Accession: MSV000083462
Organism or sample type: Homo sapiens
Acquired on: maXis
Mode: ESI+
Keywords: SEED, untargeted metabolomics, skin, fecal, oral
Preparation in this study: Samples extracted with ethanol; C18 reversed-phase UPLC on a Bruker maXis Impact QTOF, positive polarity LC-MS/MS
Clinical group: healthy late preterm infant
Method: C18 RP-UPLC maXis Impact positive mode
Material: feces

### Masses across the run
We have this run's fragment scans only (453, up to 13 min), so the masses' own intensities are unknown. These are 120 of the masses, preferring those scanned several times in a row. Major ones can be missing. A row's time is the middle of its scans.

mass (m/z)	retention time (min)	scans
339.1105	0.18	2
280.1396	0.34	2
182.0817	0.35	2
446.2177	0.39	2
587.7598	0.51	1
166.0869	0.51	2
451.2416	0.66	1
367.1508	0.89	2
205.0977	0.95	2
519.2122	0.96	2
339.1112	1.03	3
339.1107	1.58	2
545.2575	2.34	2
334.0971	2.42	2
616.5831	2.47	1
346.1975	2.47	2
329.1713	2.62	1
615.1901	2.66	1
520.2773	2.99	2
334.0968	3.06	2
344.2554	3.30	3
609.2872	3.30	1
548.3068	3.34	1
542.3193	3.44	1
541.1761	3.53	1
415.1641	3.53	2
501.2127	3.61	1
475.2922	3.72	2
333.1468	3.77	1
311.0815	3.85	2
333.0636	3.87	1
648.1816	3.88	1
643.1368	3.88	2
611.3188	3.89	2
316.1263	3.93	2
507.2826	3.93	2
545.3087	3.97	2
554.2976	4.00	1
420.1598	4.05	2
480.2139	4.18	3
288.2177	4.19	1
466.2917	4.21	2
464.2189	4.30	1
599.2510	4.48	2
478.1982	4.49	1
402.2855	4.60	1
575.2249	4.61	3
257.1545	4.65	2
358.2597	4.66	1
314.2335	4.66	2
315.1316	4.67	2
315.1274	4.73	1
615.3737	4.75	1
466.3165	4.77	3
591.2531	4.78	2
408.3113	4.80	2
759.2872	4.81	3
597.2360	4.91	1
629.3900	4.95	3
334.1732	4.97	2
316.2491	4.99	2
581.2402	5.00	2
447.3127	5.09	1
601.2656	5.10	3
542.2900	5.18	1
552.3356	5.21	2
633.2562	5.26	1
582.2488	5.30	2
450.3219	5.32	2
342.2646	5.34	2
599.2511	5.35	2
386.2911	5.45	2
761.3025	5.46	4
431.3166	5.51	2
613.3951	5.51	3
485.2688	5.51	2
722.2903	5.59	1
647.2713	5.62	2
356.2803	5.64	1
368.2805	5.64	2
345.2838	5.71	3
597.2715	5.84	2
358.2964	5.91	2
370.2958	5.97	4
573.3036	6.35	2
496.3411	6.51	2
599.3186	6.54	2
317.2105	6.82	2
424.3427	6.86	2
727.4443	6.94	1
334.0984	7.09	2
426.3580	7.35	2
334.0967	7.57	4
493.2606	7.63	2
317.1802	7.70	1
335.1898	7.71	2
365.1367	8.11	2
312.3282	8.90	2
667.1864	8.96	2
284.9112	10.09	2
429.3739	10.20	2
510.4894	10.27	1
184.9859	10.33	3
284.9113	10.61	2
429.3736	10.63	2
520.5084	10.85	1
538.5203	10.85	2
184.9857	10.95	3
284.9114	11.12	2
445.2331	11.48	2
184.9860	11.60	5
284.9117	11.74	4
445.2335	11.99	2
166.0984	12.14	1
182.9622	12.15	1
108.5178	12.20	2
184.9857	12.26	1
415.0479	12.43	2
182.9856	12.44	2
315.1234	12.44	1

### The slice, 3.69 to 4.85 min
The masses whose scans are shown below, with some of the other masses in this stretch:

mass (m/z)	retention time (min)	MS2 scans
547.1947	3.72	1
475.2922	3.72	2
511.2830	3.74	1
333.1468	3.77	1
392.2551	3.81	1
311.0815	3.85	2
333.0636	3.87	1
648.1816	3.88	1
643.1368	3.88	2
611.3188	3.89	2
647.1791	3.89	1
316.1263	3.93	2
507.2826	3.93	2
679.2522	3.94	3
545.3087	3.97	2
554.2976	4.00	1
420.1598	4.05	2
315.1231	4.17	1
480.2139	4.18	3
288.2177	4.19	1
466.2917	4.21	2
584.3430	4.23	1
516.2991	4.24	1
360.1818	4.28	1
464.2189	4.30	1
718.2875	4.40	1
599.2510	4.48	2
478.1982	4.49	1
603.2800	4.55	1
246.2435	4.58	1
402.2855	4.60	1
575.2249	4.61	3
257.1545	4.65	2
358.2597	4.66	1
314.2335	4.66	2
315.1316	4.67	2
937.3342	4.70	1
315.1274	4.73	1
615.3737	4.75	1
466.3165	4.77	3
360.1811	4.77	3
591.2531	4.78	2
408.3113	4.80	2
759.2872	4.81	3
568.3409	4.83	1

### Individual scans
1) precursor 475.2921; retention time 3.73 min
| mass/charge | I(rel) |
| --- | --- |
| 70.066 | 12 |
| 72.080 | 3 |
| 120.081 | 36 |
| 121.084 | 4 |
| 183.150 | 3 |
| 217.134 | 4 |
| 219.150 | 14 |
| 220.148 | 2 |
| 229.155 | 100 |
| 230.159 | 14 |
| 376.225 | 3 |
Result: C25H39N4O5+; most likely C25H38N4O5 as [M+H]+. No structure assigned. Confidence 1.00.
Peak formulas, by exact mass: m/z 120.081 C8H10N+ | m/z 219.150 C13H19N2O+ | m/z 229.155 C11H21N2O3+
Structure candidates for C25H38N4O5 [M+H]+, most likely first: CCC(C)C(NC(=O)C1CCCN1C(=O)C(Cc1ccccc1)NC(=O)C(N)C(C)C)C(=O)O (in silico): 0.12 | CC(C)CC(NC(=O)C1CCCN1C(=O)C(Cc1ccccc1)NC(=O)C(N)C(C)C)C(=O)O (in silico): 0.05 | other: 0.83

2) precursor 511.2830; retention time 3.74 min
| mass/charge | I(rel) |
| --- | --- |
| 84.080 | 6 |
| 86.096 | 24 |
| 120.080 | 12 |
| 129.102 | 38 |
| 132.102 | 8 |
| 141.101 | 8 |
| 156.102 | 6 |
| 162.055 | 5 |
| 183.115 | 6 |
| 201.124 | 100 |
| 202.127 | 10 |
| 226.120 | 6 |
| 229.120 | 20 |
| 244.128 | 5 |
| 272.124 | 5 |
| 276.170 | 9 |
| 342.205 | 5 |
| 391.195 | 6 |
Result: By mass alone: 120.080 C8H10N+, 86.096 C5H12N+, 84.080 C5H10N+.

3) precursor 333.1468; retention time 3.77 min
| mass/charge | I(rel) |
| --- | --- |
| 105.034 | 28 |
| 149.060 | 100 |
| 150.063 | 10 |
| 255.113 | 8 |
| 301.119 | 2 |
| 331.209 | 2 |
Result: Best ion formula, uncertain: C17H26KO4+. This ion alone may not settle the call. Confidence 0.61.
Peak formulas, by exact mass: m/z 105.034 C7H5O+ | m/z 149.060 C9H9O2+

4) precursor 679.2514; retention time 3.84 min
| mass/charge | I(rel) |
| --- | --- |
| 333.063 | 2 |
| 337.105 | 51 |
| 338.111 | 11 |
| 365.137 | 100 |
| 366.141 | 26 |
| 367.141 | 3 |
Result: The ion is best explained as C25H48N2O15PS+.

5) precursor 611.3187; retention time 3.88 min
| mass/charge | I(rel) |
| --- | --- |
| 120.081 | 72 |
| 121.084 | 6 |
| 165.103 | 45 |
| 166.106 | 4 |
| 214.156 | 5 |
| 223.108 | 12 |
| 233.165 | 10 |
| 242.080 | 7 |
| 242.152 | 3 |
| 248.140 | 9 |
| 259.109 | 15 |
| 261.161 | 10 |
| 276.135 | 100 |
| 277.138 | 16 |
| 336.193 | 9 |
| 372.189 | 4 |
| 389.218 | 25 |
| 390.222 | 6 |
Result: C31H43N6O7+; most likely C31H42N6O7 as [M+H]+. No structure assigned. Confidence 0.98. Class: Polypeptides.
Peak formulas, by exact mass: m/z 120.081 C8H10N+ | m/z 165.103 C9H13N2O+ | m/z 223.108 C11H15N2O3+ | m/z 233.165 C14H21N2O+ | m/z 248.140 C13H18N3O2+ | m/z 259.109 C14H15N2O3+ | m/z 261.161 C15H21N2O2+ | m/z 276.135 C14H18N3O3+ | m/z 336.193 C17H26N3O4+ | m/z 372.189 C15H26N5O6+ | m/z 389.218 C20H29N4O4+
Structure candidates for C31H42N6O7 [M+H]+, most likely first: CC(C)CC(NC(=O)C(CCC(N)=O)NC(=O)C(N)Cc1ccccc1)C(=O)NC(Cc1ccccc1)C(=O)NCC(=O)O (in silico): 0.11 | other: 0.89

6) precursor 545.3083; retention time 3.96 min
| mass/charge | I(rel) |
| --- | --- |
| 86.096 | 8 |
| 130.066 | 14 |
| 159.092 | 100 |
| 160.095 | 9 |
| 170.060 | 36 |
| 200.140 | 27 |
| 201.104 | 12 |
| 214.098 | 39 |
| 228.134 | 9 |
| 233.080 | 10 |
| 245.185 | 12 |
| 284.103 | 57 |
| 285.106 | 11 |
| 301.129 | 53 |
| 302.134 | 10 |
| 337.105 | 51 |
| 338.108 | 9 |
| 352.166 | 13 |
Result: C27H41N6O6+; most likely C27H40N6O6 as [M+H]+. No structure assigned. Confidence 0.99. Class: Polypeptides.
Peak formulas, by exact mass: m/z 86.096 C5H12N+ | m/z 130.066 C9H8N+ | m/z 159.092 C10H11N2+ | m/z 170.060 C11H8NO+ | m/z 200.140 C9H18N3O2+ | m/z 214.098 C12H12N3O+ | m/z 228.134 C10H18N3O3+ | m/z 284.103 C15H14N3O3+ | m/z 301.129 C15H17N4O3+ | m/z 352.166 C20H22N3O3+

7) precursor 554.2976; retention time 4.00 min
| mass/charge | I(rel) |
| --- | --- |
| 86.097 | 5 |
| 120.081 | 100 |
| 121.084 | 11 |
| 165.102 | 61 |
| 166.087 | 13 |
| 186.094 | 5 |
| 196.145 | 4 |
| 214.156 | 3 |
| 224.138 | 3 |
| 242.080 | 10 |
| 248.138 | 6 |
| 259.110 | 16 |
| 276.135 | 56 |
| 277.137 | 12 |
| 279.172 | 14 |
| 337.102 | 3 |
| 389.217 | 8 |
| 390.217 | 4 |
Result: C29H40N5O6+; most likely C29H39N5O6 as [M+H]+. No structure assigned. Confidence 0.99. Class: Polypeptides.
Peak formulas, by exact mass: m/z 86.097 C5H12N+ | m/z 120.081 C8H10N+ | m/z 165.102 C9H13N2O+ | m/z 166.087 C9H12NO2+ | m/z 196.145 C10H18N3O+ | m/z 242.080 C14H12NO3+ | m/z 259.110 C17H13N3+• | m/z 276.135 C14H18N3O3+ | m/z 279.172 C15H23N2O3+ | m/z 389.217 C20H29N4O4+
Structure candidates for C29H39N5O6 [M+H]+, most likely first: CC(C)CC(NC(=O)C(CCC(N)=O)NC(=O)C(N)Cc1ccccc1)C(=O)NC(Cc1ccccc1)C(=O)O (in silico): 0.11 | CCC(C)C(NC(=O)C(CCC(N)=O)NC(=O)C(N)Cc1ccccc1)C(=O)NC(Cc1ccccc1)C(=O)O (in silico): 0.06 | other: 0.83

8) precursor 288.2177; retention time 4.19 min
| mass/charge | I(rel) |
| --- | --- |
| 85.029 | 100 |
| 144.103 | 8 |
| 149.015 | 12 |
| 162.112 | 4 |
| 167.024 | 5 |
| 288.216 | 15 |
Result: Composition C15H30NO4+; not identified further. Confidence 1.00. Class: Fatty Acyls.
Peak formulas, by exact mass: m/z 85.029 C4H5O2+ | m/z 144.103 C7H14NO2+ | m/z 162.112 C7H16NO3+ | m/z 288.216 precursor

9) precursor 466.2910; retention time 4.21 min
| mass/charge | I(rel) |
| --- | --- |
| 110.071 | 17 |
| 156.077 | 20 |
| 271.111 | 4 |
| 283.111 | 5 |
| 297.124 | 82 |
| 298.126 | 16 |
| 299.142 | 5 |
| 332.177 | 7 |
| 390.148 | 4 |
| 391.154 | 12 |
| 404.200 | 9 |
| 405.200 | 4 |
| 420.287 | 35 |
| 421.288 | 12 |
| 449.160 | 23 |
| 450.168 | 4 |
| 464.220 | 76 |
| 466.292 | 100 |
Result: Losses from the precursor: CH2O2 to 420.287. By mass alone: 110.071 C5H8N3+.

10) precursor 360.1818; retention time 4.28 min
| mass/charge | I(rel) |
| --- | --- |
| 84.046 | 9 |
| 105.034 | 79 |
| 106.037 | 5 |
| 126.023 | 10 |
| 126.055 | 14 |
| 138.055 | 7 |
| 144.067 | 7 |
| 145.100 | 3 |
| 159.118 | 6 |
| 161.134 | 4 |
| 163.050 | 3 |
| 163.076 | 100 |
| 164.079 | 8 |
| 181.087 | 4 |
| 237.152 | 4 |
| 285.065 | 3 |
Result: [M+NH4]+ of C20H22O5; best candidate, uncertain: Di(propylene glycol) dibenzoate, CC(COCC(C)OC(=O)c1ccccc1)OC(=O)c1ccccc1. Confidence 0.61. Class: Benzene and substituted derivatives.
Peak formulas, by exact mass: m/z 105.034 C7H5O+ | m/z 163.076 C10H11O2+
Structure candidates for C20H22O5 [M+NH4]+, most likely first: Di(propylene glycol) dibenzoate, CC(COCC(C)OC(=O)c1ccccc1)OC(=O)c1ccccc1: 0.61 | 2-(2-benzoyloxypropoxy)propyl benzoate, CC(COC(=O)c1ccccc1)OCC(C)OC(=O)c1ccccc1: 0.14 | 2-(1-benzoyloxypropan-2-yloxy)propyl benzoate, CC(COC(=O)c1ccccc1)OC(C)COC(=O)c1ccccc1: 0.06 | 3-(3-benzoyloxypropoxy)propyl benzoate, O=C(OCCCOCCCOC(=O)c1ccccc1)c1ccccc1: 0.04 | other: 0.15

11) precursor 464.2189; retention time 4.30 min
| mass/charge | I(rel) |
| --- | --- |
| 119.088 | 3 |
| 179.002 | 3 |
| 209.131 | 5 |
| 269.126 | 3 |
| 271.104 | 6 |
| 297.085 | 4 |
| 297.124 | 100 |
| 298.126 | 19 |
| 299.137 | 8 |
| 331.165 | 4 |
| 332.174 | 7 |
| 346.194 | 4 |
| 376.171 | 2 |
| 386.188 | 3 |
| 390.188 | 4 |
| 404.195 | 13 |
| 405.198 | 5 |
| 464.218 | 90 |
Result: C26H30N3O5+; most likely C26H29N3O5 as [M+H]+. No structure assigned. Confidence 0.79. Class: Tetrapyrroles and derivatives.
Peak formulas, by exact mass: m/z 297.124 C17H17N2O3+ | m/z 404.195 C24H26N3O3+ (loss of C2H4O2) | m/z 464.218 precursor

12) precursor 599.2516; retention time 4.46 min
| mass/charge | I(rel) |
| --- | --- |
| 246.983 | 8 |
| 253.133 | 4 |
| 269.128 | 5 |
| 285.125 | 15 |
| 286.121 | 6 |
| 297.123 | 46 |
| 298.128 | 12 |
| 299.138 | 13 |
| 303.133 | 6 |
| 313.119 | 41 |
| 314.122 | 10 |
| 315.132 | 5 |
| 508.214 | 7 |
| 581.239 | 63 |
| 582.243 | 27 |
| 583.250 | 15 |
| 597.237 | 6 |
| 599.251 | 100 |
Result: C33H35N4O7+; most likely C33H34N4O7 as [M+H]+. No structure assigned. Confidence 0.82. Class: Tetrapyrroles and derivatives.
Peak formulas, by exact mass: m/z 253.133 C16H17N2O+ | m/z 269.128 C16H17N2O2+ | m/z 285.125 C16H17N2O3+ | m/z 297.123 C17H17N2O3+ | m/z 299.138 C17H19N2O3+ | m/z 313.119 C17H17N2O4+ | m/z 508.214 C32H30NO5+ (loss of CH5N3O2) | m/z 581.239 C33H33N4O6+ (loss of H2O) | m/z 599.251 precursor
Structure candidates for C33H34N4O7 [M+H]+, most likely first: C=CC1=C(C)C(=Cc2[nH]c(C=C3N=C(C=C4NC(=O)C(CO)=C4C=C)C(C)=C3CCC(=O)O)c(CCC(=O)O)c2C)NC1=O (in silico): 0.05 | C=CC1=C(C)C(=Cc2[nH]c(C=C3N=C(C=C4NC(=O)C(C)=C4C4CO4)C(C)=C3CCC(=O)O)c(CCC(=O)O)c2C)NC1=O (in silico): 0.05 | other: 0.90

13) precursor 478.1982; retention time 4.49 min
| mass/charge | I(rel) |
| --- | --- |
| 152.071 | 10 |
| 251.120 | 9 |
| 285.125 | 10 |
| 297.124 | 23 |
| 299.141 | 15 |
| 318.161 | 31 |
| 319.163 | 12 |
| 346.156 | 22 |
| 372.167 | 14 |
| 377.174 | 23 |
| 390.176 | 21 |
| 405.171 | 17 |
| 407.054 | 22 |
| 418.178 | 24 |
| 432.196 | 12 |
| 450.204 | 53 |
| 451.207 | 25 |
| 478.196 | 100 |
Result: Best ion formula, uncertain: C26H28N3O6+. Confidence 0.79.
Peak formulas, by exact mass: m/z 152.071 C8H10NO2+ | m/z 251.120 C16H15N2O+ | m/z 285.125 C16H17N2O3+ | m/z 297.124 C17H17N2O3+ | m/z 299.141 C20H17N3+• | m/z 318.161 C20H20N3O+ | m/z 346.156 C21H20N3O2+ | m/z 372.167 C20H24N2O5+• | m/z 405.171 C25H25O5+ (loss of CH3N3O) | m/z 418.178 C24H24N3O4+ (loss of C2H4O2) | m/z 450.204 C25H28N3O5+ (loss of CO) | m/z 478.196 precursor

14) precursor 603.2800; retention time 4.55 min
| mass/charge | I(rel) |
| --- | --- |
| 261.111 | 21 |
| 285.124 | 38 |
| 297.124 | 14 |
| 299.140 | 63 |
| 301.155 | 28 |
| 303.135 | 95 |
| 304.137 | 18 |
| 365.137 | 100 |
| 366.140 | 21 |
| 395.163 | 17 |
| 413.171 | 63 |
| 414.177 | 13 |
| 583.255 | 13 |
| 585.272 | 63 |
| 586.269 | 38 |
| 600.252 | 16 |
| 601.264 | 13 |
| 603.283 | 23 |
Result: Ranked ion formulas (unconfirmed): C31H40N4NaO7+, score 0.12; C31H38F3N4O5+, score 0.10.

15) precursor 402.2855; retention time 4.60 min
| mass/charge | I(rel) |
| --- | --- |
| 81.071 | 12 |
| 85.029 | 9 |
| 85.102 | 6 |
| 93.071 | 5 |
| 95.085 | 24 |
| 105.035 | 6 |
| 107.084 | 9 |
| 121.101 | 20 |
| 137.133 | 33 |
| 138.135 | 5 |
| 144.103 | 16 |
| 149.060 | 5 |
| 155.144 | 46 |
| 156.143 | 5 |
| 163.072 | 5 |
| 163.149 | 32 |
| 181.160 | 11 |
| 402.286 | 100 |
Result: C21H40NO6+; most likely C21H39NO6 as [M+H]+. No structure assigned. Confidence 0.88.
Peak formulas, by exact mass: m/z 81.071 C6H9+ | m/z 85.029 C4H5O2+ | m/z 85.102 C6H13+ | m/z 93.071 C7H9+ | m/z 95.085 C7H11+ | m/z 121.101 C9H13+ | m/z 137.133 C10H17+ | m/z 144.103 C7H14NO2+ | m/z 149.060 C9H9O2+ | m/z 155.144 C10H19O+ | m/z 163.149 C12H19+ | m/z 181.160 C12H21O+ | m/z 402.286 precursor

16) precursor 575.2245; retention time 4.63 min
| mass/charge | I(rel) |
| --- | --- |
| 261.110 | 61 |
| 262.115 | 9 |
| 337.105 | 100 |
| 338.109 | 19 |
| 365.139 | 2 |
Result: Best ion formula, uncertain: C31H36NaO9+. Confidence 0.60.
Peak formulas, by exact mass: m/z 261.110 C13H18NaO4+ | m/z 337.105 C18H18NaO5+

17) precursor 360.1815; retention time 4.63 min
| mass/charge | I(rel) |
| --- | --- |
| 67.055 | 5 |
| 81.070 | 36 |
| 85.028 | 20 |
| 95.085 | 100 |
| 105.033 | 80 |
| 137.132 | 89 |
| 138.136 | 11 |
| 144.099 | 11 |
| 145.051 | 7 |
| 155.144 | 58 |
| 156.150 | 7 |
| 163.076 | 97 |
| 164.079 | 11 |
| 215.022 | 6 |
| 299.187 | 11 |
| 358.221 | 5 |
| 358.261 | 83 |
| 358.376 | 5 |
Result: Best ion formula, uncertain: C20H26NO5+. Confidence 0.60. Class: Benzene and substituted derivatives.
Peak formulas, by exact mass: m/z 67.055 C5H7+ | m/z 81.070 C6H9+ | m/z 85.028 C4H5O2+ | m/z 95.085 C7H11+ | m/z 105.033 C7H5O+ | m/z 137.132 C10H17+ | m/z 155.144 C10H19O+ | m/z 163.076 C10H11O2+
Structure candidates for C20H22O5 [M+NH4]+, most likely first: Di(propylene glycol) dibenzoate, CC(COCC(C)OC(=O)c1ccccc1)OC(=O)c1ccccc1: 0.29 | 2-(2-benzoyloxypropoxy)propyl benzoate, CC(COC(=O)c1ccccc1)OCC(C)OC(=O)c1ccccc1: 0.13 | 3-(3-benzoyloxypropoxy)propyl benzoate, O=C(OCCCOCCCOC(=O)c1ccccc1)c1ccccc1: 0.08 | 2-(1-benzoyloxypropan-2-yloxy)propyl benzoate, CC(COC(=O)c1ccccc1)OC(C)COC(=O)c1ccccc1: 0.07 | other: 0.43

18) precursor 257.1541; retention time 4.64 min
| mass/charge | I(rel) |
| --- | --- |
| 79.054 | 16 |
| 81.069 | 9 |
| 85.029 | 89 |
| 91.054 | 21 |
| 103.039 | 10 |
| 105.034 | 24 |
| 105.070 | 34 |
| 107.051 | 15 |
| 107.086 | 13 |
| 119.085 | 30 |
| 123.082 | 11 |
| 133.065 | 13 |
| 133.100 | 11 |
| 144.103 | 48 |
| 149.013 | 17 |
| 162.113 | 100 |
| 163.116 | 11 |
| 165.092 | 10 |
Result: Composition C17H21O2+; not identified further. This scan alone may not settle the call. Confidence 0.96.
Peak formulas, by exact mass: m/z 79.054 C6H7+ | m/z 81.069 C6H9+ | m/z 85.029 C4H5O2+ | m/z 91.054 C7H7+ | m/z 105.034 C7H5O+ | m/z 105.070 C8H9+ | m/z 107.086 C8H11+ | m/z 119.085 C9H11+ | m/z 133.065 C9H9O+ | m/z 165.092 C10H13O2+ (loss of C7H8)

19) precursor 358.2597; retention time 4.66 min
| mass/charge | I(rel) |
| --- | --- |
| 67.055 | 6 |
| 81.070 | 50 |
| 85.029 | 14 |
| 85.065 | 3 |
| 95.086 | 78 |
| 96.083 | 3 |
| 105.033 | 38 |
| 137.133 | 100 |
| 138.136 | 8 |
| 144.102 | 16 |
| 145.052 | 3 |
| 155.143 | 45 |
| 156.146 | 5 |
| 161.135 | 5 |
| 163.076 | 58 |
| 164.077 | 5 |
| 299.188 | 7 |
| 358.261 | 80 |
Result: C19H36NO5+; most likely C19H35NO5 as [M+H]+. No structure assigned. Confidence 0.78.
Peak formulas, by exact mass: m/z 67.055 C5H7+ | m/z 81.070 C6H9+ | m/z 85.029 C4H5O2+ | m/z 95.086 C7H11+ | m/z 105.033 C7H5O+ | m/z 137.133 C10H17+ | m/z 144.102 C7H14NO2+ | m/z 155.143 C10H19O+ | m/z 163.076 C10H11O2+ | m/z 358.261 precursor

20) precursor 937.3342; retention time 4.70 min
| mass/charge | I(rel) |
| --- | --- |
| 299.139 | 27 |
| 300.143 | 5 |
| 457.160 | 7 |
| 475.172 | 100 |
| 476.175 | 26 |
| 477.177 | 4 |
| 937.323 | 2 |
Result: Tentatively Bilirubin diglucuronide, C=CC1=C(C)C(=Cc2[nH]c(Cc3[nH]c(C=C4NC(=O)C(C)=C4C=C)c(C)c3CCC(=O)OC3OC(C(=O)O)C(O)C(O)C3O)c(CCC(=O)OC3OC(C(=O)O)C(O)C(O)C3O)c2C)NC1=O or a related isomer (C45H52N4O18, [M+H]+). Confidence 0.52. Class: Tetrapyrroles and derivatives.
Peak formulas, by exact mass: m/z 299.139 C17H19N2O3+
Structure candidates for C45H52N4O18 [M+H]+, most likely first: Bilirubin diglucuronide, C=CC1=C(C)C(=Cc2[nH]c(Cc3[nH]c(C=C4NC(=O)C(C)=C4C=C)c(C)c3CCC(=O)OC3OC(C(=O)O)C(O)C(O)C3O)c(CCC(=O)OC3OC(C(=O)O)C(O)C(O)C3O)c2C)NC1=O: 0.30 | C=CC1=C(C)C(OC(=O)C2OC(O)C(O)C(O)C2O)=NC1=Cc1[nH]c(Cc2[nH]c(C=C3N=C(OC(=O)C4OC(O)C(O)C(O)C4O)C(C=C)=C3C)c(C)c2CCC(=O)O)c(CCC(=O)O)c1C: 0.04 | other: 0.66

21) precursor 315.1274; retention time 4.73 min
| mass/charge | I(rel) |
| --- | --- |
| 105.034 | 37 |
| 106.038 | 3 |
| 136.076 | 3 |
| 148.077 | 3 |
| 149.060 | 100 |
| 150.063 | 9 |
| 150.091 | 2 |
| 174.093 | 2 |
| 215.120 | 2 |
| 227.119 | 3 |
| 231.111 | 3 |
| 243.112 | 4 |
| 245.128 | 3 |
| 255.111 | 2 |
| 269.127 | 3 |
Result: Ranked ion formulas (unconfirmed): C17H20N2O2P+, score 0.39.

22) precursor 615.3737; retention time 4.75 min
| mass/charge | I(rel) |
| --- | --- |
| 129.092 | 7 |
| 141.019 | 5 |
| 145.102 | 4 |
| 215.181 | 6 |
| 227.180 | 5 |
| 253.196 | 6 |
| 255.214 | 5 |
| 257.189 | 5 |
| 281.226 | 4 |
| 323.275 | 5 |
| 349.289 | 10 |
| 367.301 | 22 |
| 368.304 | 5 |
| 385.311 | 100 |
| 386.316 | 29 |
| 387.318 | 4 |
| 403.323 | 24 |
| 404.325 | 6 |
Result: C32H55O11+; most likely C32H54O11 as [M+H]+. No structure assigned. Confidence 0.93. Class: Steroids and steroid derivatives.
Peak formulas, by exact mass: m/z 129.092 C7H13O2+ | m/z 141.019 C6H5O4+ | m/z 145.102 C11H13+ | m/z 215.181 C16H23+ | m/z 227.180 C17H23+ | m/z 253.196 C19H25+ | m/z 257.189 C18H25O+ | m/z 323.275 C24H35+ | m/z 385.311 C26H41O2+ | m/z 403.323 C26H43O3+

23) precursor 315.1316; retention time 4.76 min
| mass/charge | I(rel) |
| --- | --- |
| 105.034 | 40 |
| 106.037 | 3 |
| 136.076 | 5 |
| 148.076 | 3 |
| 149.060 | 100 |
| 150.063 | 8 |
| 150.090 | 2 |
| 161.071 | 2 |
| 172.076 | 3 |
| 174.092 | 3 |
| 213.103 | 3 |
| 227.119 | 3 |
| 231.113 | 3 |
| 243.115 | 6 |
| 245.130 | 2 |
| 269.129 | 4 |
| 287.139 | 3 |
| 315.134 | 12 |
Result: By mass alone: 136.076 C8H10NO+. Ranked ion formulas (unconfirmed): C10H24N2O7P+, score 0.09.

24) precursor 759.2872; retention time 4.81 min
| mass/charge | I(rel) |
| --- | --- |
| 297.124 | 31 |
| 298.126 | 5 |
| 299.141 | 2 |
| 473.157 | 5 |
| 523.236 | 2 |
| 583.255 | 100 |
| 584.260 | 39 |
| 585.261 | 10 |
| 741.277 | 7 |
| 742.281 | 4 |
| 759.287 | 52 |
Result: C39H43N4O12+; most likely C39H42N4O12 as [M+H]+. No structure assigned. Confidence 0.79. Class: Tetrapyrroles and derivatives.
Peak formulas, by exact mass: m/z 297.124 C17H17N2O3+ | m/z 473.157 C23H25N2O9+ | m/z 741.277 C39H41N4O11+ (loss of H2O) | m/z 759.287 precursor

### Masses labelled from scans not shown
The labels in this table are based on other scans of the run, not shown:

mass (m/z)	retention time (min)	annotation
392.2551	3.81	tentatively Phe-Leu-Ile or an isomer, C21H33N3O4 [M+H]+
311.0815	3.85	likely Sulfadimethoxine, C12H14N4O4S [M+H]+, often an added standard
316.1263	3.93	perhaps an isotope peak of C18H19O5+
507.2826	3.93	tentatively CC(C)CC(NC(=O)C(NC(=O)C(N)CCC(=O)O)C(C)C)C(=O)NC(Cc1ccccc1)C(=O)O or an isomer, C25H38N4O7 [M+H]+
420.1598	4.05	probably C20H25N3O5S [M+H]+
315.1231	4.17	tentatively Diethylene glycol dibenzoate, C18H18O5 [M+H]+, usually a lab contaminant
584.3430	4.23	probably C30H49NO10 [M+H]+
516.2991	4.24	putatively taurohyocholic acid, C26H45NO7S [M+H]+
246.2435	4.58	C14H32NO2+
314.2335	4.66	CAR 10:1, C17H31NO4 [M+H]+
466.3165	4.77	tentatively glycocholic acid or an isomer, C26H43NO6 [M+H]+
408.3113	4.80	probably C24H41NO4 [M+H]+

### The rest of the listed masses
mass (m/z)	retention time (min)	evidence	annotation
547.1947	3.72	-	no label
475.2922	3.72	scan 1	probably C25H38N4O5 [M+H]+
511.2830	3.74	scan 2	no label
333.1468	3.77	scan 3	tentatively C17H26KO4+
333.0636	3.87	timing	probably [M+Na]+ of the molecule that gives 311.0815 (likely Sulfadimethoxine), often an added standard
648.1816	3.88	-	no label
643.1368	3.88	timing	probably [2M+Na]+ of the molecule that gives 311.0815 (likely Sulfadimethoxine), often an added standard
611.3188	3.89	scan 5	probably C31H42N6O7 [M+H]+
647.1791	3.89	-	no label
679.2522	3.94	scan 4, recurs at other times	C25H48N2O15PS+ (perhaps background, or a peak's tail)
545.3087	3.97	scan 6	probably C27H40N6O6 [M+H]+
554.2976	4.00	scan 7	probably C29H39N5O6 [M+H]+
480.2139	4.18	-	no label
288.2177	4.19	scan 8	C15H30NO4+
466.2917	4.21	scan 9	no label
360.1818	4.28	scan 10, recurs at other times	tentatively Di(propylene glycol) dibenzoate, C20H22O5 [M+NH4]+, usually a lab contaminant (perhaps background, or a peak's tail)
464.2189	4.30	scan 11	probably C26H29N3O5 [M+H]+
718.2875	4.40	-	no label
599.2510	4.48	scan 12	probably C33H34N4O7 [M+H]+
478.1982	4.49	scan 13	tentatively C26H28N3O6+
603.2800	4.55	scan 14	no label
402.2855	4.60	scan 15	probably C21H39NO6 [M+H]+
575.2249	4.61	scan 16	tentatively C31H36NaO9+
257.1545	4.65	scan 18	probably C17H21O2+
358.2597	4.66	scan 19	probably C19H35NO5 [M+H]+
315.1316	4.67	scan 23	no label
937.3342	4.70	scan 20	tentatively Bilirubin diglucuronide or an isomer, C45H52N4O18 [M+H]+
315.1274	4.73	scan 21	no label
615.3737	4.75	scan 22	probably C32H54O11 [M+H]+
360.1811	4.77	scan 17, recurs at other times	tentatively C20H26NO5+ (perhaps background, or a peak's tail)
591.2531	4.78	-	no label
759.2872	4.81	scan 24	probably C39H42N4O12 [M+H]+
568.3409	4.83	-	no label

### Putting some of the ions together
- At 3.85 min, 3 masses probably come from one molecule, likely Sulfadimethoxine (C12H14N4O4S), often an added standard: 311.0815 [M+H]+, 333.0636 [M+Na]+ and 643.1368 [2M+Na]+.